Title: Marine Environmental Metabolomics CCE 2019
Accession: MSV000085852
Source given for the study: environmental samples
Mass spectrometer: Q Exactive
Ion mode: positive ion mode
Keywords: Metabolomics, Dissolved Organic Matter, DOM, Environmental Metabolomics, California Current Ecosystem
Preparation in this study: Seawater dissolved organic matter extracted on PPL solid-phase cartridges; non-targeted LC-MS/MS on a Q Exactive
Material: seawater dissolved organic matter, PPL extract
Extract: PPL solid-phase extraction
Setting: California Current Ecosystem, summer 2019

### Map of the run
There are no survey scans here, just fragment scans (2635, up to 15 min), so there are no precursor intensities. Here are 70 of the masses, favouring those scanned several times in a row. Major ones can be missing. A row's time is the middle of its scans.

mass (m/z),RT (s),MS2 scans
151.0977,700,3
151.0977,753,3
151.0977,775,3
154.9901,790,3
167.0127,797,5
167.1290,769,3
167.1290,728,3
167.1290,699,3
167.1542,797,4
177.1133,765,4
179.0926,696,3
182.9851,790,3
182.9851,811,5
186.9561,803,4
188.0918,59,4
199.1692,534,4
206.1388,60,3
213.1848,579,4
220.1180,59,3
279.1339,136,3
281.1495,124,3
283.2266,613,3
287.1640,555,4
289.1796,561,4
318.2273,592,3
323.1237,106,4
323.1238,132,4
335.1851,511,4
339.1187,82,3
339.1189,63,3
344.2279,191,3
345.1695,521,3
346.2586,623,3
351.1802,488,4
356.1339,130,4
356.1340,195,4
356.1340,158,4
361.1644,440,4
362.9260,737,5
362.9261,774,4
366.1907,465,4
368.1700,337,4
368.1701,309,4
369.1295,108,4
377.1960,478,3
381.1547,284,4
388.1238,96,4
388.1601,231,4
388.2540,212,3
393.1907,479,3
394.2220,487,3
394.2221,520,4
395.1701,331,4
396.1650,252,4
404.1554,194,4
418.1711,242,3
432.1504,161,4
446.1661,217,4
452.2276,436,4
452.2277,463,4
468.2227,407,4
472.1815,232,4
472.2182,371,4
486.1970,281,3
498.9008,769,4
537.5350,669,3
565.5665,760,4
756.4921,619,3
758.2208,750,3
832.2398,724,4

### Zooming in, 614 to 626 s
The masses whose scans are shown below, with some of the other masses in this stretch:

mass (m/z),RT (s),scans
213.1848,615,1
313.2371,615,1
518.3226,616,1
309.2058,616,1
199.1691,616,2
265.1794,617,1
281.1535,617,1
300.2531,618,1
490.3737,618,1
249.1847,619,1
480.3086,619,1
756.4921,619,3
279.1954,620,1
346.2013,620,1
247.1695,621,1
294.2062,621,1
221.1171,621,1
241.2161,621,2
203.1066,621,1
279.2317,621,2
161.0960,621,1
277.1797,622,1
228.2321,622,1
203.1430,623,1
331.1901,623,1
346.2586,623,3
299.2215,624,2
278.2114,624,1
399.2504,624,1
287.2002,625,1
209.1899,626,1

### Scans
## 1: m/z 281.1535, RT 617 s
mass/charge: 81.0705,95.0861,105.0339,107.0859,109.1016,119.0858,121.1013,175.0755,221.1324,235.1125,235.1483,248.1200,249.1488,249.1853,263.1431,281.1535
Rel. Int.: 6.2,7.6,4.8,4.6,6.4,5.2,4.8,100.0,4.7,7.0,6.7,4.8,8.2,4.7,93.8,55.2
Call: Ion formula C19H21O2+; adduct and structure open.
Peak formulas, by exact mass:
  81.0705: C6H9+
  95.0861: C7H11+
  105.0339: C7H5O+
  107.0859: C8H11+
  109.1016: C8H13+
  119.0858: C9H11+
  121.1013: C9H13+
  175.0755: C11H11O2+
  221.1324: C17H17+ (C2H4O2 lost)
  235.1125: C17H15O+ (C2H6O lost)
  235.1483: C18H19+ (CH2O2 lost)
  263.1431: C19H19O+ (H2O lost)
  281.1535: precursor

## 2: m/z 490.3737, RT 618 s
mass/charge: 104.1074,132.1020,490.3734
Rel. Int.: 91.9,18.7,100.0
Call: Likely LDGCC 16:0, CCCCCCCCCCCCCCCC(=O)OCC(O)COC(OCC[N+](C)(C)C)C(=O)[O-] or a close isomer (C26H51NO7, [M+H]+).
Peak formulas, by exact mass:
  104.1074: C5H14NO+
  132.1020: C6H14NO2+
  490.3734: precursor

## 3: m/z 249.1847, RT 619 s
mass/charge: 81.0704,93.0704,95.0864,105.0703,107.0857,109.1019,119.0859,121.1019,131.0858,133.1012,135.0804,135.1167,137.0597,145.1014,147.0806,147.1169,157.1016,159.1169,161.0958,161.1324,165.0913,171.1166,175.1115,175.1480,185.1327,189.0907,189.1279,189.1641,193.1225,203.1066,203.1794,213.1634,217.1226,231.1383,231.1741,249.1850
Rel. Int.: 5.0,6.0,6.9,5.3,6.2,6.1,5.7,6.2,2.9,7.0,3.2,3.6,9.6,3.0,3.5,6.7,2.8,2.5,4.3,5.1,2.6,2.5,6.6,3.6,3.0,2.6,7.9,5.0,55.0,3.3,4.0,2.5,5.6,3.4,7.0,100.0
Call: Ion formula C16H25O2+; adduct and structure open.
Peak formulas, by exact mass:
  81.0704: C6H9+
  93.0704: C7H9+
  95.0864: C7H11+
  105.0703: C8H9+
  107.0857: C8H11+
  109.1019: C8H13+
  119.0859: C9H11+
  121.1019: C9H13+
  131.0858: C10H11+
  133.1012: C10H13+
  135.0804: C9H11O+
  135.1167: C10H15+
  137.0597: C8H9O2+
  147.0806: C10H11O+
  147.1169: C11H15+
  159.1169: C12H15+ (C4H10O2 lost)
  161.0958: C11H13O+ (C5H12O lost)
  161.1324: C12H17+ (C4H8O2 lost)
  165.0913: C10H13O2+ (C6H12 lost)
  171.1166: C13H15+
  175.1115: C12H15O+ (C4H10O lost)
  175.1480: C13H19+ (C3H6O2 lost)
  185.1327: C14H17+
  189.1279: C13H17O+ (C3H8O lost)
  189.1641: C14H21+ (C2H4O2 lost)
  193.1225: C12H17O2+ (C4H8 lost)
  203.1794: C15H23+ (CH2O2 lost)
  249.1850: precursor

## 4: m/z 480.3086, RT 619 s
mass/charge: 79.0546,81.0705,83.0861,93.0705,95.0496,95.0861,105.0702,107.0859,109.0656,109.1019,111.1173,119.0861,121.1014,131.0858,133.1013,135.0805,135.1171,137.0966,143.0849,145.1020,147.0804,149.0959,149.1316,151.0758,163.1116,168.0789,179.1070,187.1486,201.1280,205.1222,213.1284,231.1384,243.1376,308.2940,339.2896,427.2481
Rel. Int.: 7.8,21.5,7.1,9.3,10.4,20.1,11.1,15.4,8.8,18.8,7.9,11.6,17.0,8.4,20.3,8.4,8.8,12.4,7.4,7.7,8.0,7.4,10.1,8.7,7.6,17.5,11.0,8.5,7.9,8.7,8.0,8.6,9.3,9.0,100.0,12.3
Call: Fragments are those of a lysophosphatidylethanolamine. Mass fits LPE 18:1, C23H46NO7P, as [M+H]+.
Peak formulas, by exact mass:
  79.0546: C6H7+
  81.0705: C6H9+
  83.0861: C6H11+
  93.0705: C7H9+
  95.0496: C6H7O+
  95.0861: C7H11+
  105.0702: C8H9+
  107.0859: C8H11+
  109.0656: C7H9O+
  109.1019: C8H13+
  111.1173: C8H15+
  119.0861: C9H11+
  121.1014: C9H13+
  131.0858: C10H11+
  133.1013: C10H13+
  135.0805: C9H11O+
  135.1171: C10H15+
  137.0966: C9H13O+
  147.0804: C10H11O+
  149.0959: C10H13O+
  151.0758: C9H11O2+
  163.1116: C11H15O+
  168.0789: C5H15NO3P+
  179.1070: C11H15O2+
  187.1486: C14H19+
  201.1280: C14H17O+
  205.1222: C13H17O2+
  213.1284: C15H17O+
  231.1384: C15H19O2+
  339.2896: C21H39O3+

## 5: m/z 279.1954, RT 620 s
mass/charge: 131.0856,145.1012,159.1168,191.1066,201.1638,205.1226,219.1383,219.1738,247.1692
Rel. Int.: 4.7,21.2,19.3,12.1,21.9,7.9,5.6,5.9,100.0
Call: Ion formula C17H27O3+; adduct and structure open.
Peak formulas, by exact mass:
  131.0856: C10H11+
  159.1168: C12H15+
  191.1066: C12H15O2+ (C5H12O lost)
  201.1638: C15H21+ (C2H6O3 lost)
  205.1226: C13H17O2+ (C4H10O lost)
  219.1383: C14H19O2+ (C3H8O lost)
  247.1692: C16H23O2+ (CH4O lost)

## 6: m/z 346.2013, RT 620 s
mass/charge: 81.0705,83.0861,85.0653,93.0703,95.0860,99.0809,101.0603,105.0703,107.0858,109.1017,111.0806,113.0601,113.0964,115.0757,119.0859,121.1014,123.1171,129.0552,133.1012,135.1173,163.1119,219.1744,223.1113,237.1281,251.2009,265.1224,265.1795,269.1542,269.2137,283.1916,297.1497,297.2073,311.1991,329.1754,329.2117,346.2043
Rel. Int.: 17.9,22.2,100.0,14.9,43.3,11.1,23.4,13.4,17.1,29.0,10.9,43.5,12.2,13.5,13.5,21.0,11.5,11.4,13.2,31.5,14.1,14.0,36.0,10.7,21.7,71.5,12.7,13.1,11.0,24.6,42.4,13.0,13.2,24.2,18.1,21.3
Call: Ion formula C20H28NO4+; adduct and structure open.
Peak formulas, by exact mass:
  81.0705: C6H9+
  83.0861: C6H11+
  85.0653: C5H9O+
  93.0703: C7H9+
  95.0860: C7H11+
  99.0809: C6H11O+
  101.0603: C5H9O2+
  105.0703: C8H9+
  107.0858: C8H11+
  109.1017: C8H13+
  111.0806: C7H11O+
  113.0601: C6H9O2+
  113.0964: C7H13O+
  115.0757: C6H11O2+
  119.0859: C9H11+
  121.1014: C9H13+
  123.1171: C9H15+
  129.0552: C6H9O3+
  133.1012: C10H13+
  135.1173: C10H15+
  163.1119: C11H15O+
  219.1744: C15H23O+
  237.1281: C17H17O+
  265.1224: C18H17O2+
  269.1542: C18H21O2+ (C2H7NO2 lost)
  297.1497: C19H21O3+
  329.1754: C20H25O4+ (NH3 lost)
  346.2043: precursor

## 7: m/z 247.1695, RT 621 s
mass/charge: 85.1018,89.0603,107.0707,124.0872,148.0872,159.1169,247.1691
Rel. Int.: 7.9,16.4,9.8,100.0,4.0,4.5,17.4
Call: Ion formula C16H23O2+; adduct and structure open.

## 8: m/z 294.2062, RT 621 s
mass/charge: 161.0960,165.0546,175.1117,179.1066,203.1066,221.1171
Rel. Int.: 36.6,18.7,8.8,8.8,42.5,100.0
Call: Ion formula C17H28NO3+; adduct and structure open.
Peak formulas, by exact mass:
  161.0960: C11H13O+
  165.0546: C9H9O3+
  175.1117: C12H15O+
  179.1066: C11H15O2+
  221.1171: C13H17O3+ (C4H11N lost)

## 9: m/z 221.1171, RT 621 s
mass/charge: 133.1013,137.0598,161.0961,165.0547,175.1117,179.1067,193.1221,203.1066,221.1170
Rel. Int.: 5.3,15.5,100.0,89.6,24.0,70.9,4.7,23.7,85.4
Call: Ion formula C13H17O3+; adduct and structure open.
Peak formulas, by exact mass:
  133.1013: C10H13+ (C3H4O3 lost)
  137.0598: C8H9O2+ (C5H8O lost)
  161.0961: C11H13O+ (C2H4O2 lost)
  165.0547: C9H9O3+ (C4H8 lost)
  175.1117: C12H15O+ (CH2O2 lost)
  179.1067: C11H15O2+ (C2H2O lost)
  193.1221: C12H17O2+ (CO lost)
  203.1066: C13H15O2+ (H2O lost)
  221.1170: precursor

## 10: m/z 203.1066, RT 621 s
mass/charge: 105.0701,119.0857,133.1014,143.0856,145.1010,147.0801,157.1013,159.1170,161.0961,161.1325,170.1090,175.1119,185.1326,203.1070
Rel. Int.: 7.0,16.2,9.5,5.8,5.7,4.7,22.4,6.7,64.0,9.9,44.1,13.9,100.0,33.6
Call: Ion formula C13H15O2+; adduct and structure open.

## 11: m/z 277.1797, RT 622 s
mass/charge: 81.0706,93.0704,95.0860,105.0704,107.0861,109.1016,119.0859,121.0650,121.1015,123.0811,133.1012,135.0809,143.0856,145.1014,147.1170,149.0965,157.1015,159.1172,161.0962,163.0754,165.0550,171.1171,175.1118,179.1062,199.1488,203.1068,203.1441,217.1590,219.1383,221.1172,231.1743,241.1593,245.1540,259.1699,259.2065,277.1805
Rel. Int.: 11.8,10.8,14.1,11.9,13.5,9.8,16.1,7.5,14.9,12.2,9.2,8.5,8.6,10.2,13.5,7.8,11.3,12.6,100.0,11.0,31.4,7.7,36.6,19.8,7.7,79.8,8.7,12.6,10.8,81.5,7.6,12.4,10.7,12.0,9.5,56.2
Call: Ion formula C17H25O3+; adduct and structure open.
Peak formulas, by exact mass:
  81.0706: C6H9+
  93.0704: C7H9+
  95.0860: C7H11+
  105.0704: C8H9+
  107.0861: C8H11+
  109.1016: C8H13+
  119.0859: C9H11+
  121.0650: C8H9O+
  121.1015: C9H13+
  123.0811: C8H11O+
  133.1012: C10H13+
  135.0809: C9H11O+
  143.0856: C11H11+
  147.1170: C11H15+
  149.0965: C10H13O+
  159.1172: C12H15+
  161.0962: C11H13O+
  163.0754: C10H11O2+
  165.0550: C9H9O3+
  171.1171: C13H15+
  175.1118: C12H15O+
  199.1488: C15H19+ (C2H6O3 lost)
  203.1068: C13H15O2+ (C4H10O lost)
  203.1441: C14H19O+ (C3H6O2 lost)
  217.1590: C15H21O+ (C2H4O2 lost)
  219.1383: C14H19O2+ (C3H6O lost)
  221.1172: C13H17O3+ (C4H8 lost)
  231.1743: C16H23O+ (CH2O2 lost)
  241.1593: C17H21O+ (2 H2O lost)
  245.1540: C16H21O2+ (CH4O lost)
  259.1699: C17H23O2+ (H2O lost)
  277.1805: precursor

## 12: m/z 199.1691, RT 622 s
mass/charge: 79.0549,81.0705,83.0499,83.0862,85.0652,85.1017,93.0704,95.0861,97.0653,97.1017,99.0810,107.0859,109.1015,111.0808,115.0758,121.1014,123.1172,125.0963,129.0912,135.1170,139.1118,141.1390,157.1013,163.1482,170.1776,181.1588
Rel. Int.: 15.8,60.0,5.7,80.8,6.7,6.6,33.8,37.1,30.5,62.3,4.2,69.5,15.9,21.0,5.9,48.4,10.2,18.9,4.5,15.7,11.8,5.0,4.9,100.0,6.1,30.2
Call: [M+H]+ of C12H22O2; best candidate, uncertain: 5-Dodecanolide, CCCCCCCC1CCCC(=O)O1.
Structure candidates for C12H22O2 [M+H]+, most likely first:
  5-Dodecanolide, CCCCCCCC1CCCC(=O)O1 (69%)
  gamma-Dodecalactone, CCCCCCCCC1CCC(=O)O1 (5%)
  7-Hexyloxepan-2-one, CCCCCCC1CCCCC(=O)O1 (5%)
  something else (21%)
Peak formulas, by exact mass:
  79.0549: C6H7+
  81.0705: C6H9+
  83.0499: C5H7O+
  83.0862: C6H11+
  85.0652: C5H9O+
  85.1017: C6H13+
  93.0704: C7H9+
  95.0861: C7H11+
  97.0653: C6H9O+
  97.1017: C7H13+
  99.0810: C6H11O+
  107.0859: C8H11+
  109.1015: C8H13+ (C4H10O2 lost)
  111.0808: C7H11O+ (C5H12O lost)
  115.0758: C6H11O2+ (C6H12 lost)
  121.1014: C9H13+
  123.1172: C9H15+ (C3H8O2 lost)
  125.0963: C8H13O+ (C4H10O lost)
  129.0912: C7H13O2+ (C5H10 lost)
  135.1170: C10H15+
  139.1118: C9H15O+ (C3H8O lost)
  163.1482: C12H19+ (2 H2O lost)
  181.1588: C12H21O+ (H2O lost)

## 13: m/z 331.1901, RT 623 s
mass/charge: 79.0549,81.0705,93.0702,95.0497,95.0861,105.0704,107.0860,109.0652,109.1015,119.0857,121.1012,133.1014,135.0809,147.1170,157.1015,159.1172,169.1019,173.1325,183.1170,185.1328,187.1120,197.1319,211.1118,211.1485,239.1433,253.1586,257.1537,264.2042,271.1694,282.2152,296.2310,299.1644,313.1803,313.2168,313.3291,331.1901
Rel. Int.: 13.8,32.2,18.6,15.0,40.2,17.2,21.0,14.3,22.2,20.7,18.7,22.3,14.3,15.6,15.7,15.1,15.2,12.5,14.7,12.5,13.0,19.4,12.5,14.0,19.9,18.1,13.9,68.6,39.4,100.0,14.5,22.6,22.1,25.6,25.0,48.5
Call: Ion formula C20H27O4+; adduct and structure open.
Peak formulas, by exact mass:
  79.0549: C6H7+
  81.0705: C6H9+
  93.0702: C7H9+
  95.0497: C6H7O+
  95.0861: C7H11+
  105.0704: C8H9+
  107.0860: C8H11+
  109.0652: C7H9O+
  109.1015: C8H13+
  119.0857: C9H11+
  121.1012: C9H13+
  133.1014: C10H13+
  135.0809: C9H11O+
  147.1170: C11H15+
  159.1172: C12H15+
  169.1019: C13H13+
  173.1325: C13H17+
  183.1170: C14H15+
  185.1328: C14H17+
  187.1120: C13H15O+
  211.1118: C15H15O+
  211.1485: C16H19+
  239.1433: C17H19O+ (C3H8O3 lost)
  257.1537: C17H21O2+ (C3H6O2 lost)
  271.1694: C18H23O2+ (C2H4O2 lost)
  299.1644: C19H23O3+ (CH4O lost)
  313.1803: C20H25O3+ (H2O lost)
  331.1901: precursor

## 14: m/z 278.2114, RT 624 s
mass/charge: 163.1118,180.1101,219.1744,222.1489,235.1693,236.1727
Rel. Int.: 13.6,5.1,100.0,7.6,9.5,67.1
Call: Tentative composition C17H28NO2+.
Peak formulas, by exact mass:
  163.1118: C11H15O+
  219.1744: C15H23O+ (C2H5NO lost)
  222.1489: C13H20NO2+ (C4H8 lost)
  235.1693: C15H23O2+ (C2H5N lost)

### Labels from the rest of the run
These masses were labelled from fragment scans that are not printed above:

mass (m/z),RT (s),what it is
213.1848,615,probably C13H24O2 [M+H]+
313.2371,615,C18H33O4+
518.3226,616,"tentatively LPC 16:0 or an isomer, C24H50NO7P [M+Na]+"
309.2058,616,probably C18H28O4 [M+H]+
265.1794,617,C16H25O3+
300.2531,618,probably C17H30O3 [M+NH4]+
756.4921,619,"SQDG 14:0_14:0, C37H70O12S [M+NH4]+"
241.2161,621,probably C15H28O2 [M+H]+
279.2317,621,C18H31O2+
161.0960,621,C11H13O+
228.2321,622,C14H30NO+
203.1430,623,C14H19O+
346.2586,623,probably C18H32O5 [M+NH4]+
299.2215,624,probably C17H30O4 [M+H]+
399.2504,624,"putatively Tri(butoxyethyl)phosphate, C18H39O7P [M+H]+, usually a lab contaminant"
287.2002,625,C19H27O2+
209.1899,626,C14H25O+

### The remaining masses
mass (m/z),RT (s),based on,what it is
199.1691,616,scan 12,"tentatively 5-Dodecanolide, C12H22O2 [M+H]+"
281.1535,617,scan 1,C19H21O2+
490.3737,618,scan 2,"likely LDGCC 16:0 or an isomer, C26H51NO7 [M+H]+"
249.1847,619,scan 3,C16H25O2+
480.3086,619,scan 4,"LPE 18:1, C23H46NO7P [M+H]+"
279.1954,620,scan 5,C17H27O3+
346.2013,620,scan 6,C20H28NO4+
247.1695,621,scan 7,probably C16H23O2+
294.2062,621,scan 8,C17H28NO3+
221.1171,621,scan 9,C13H17O3+
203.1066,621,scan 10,probably C13H15O2+
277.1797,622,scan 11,C17H25O3+
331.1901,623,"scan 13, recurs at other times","C20H27O4+ (perhaps background, or a peak's tail)"
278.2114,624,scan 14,tentatively C17H28NO2+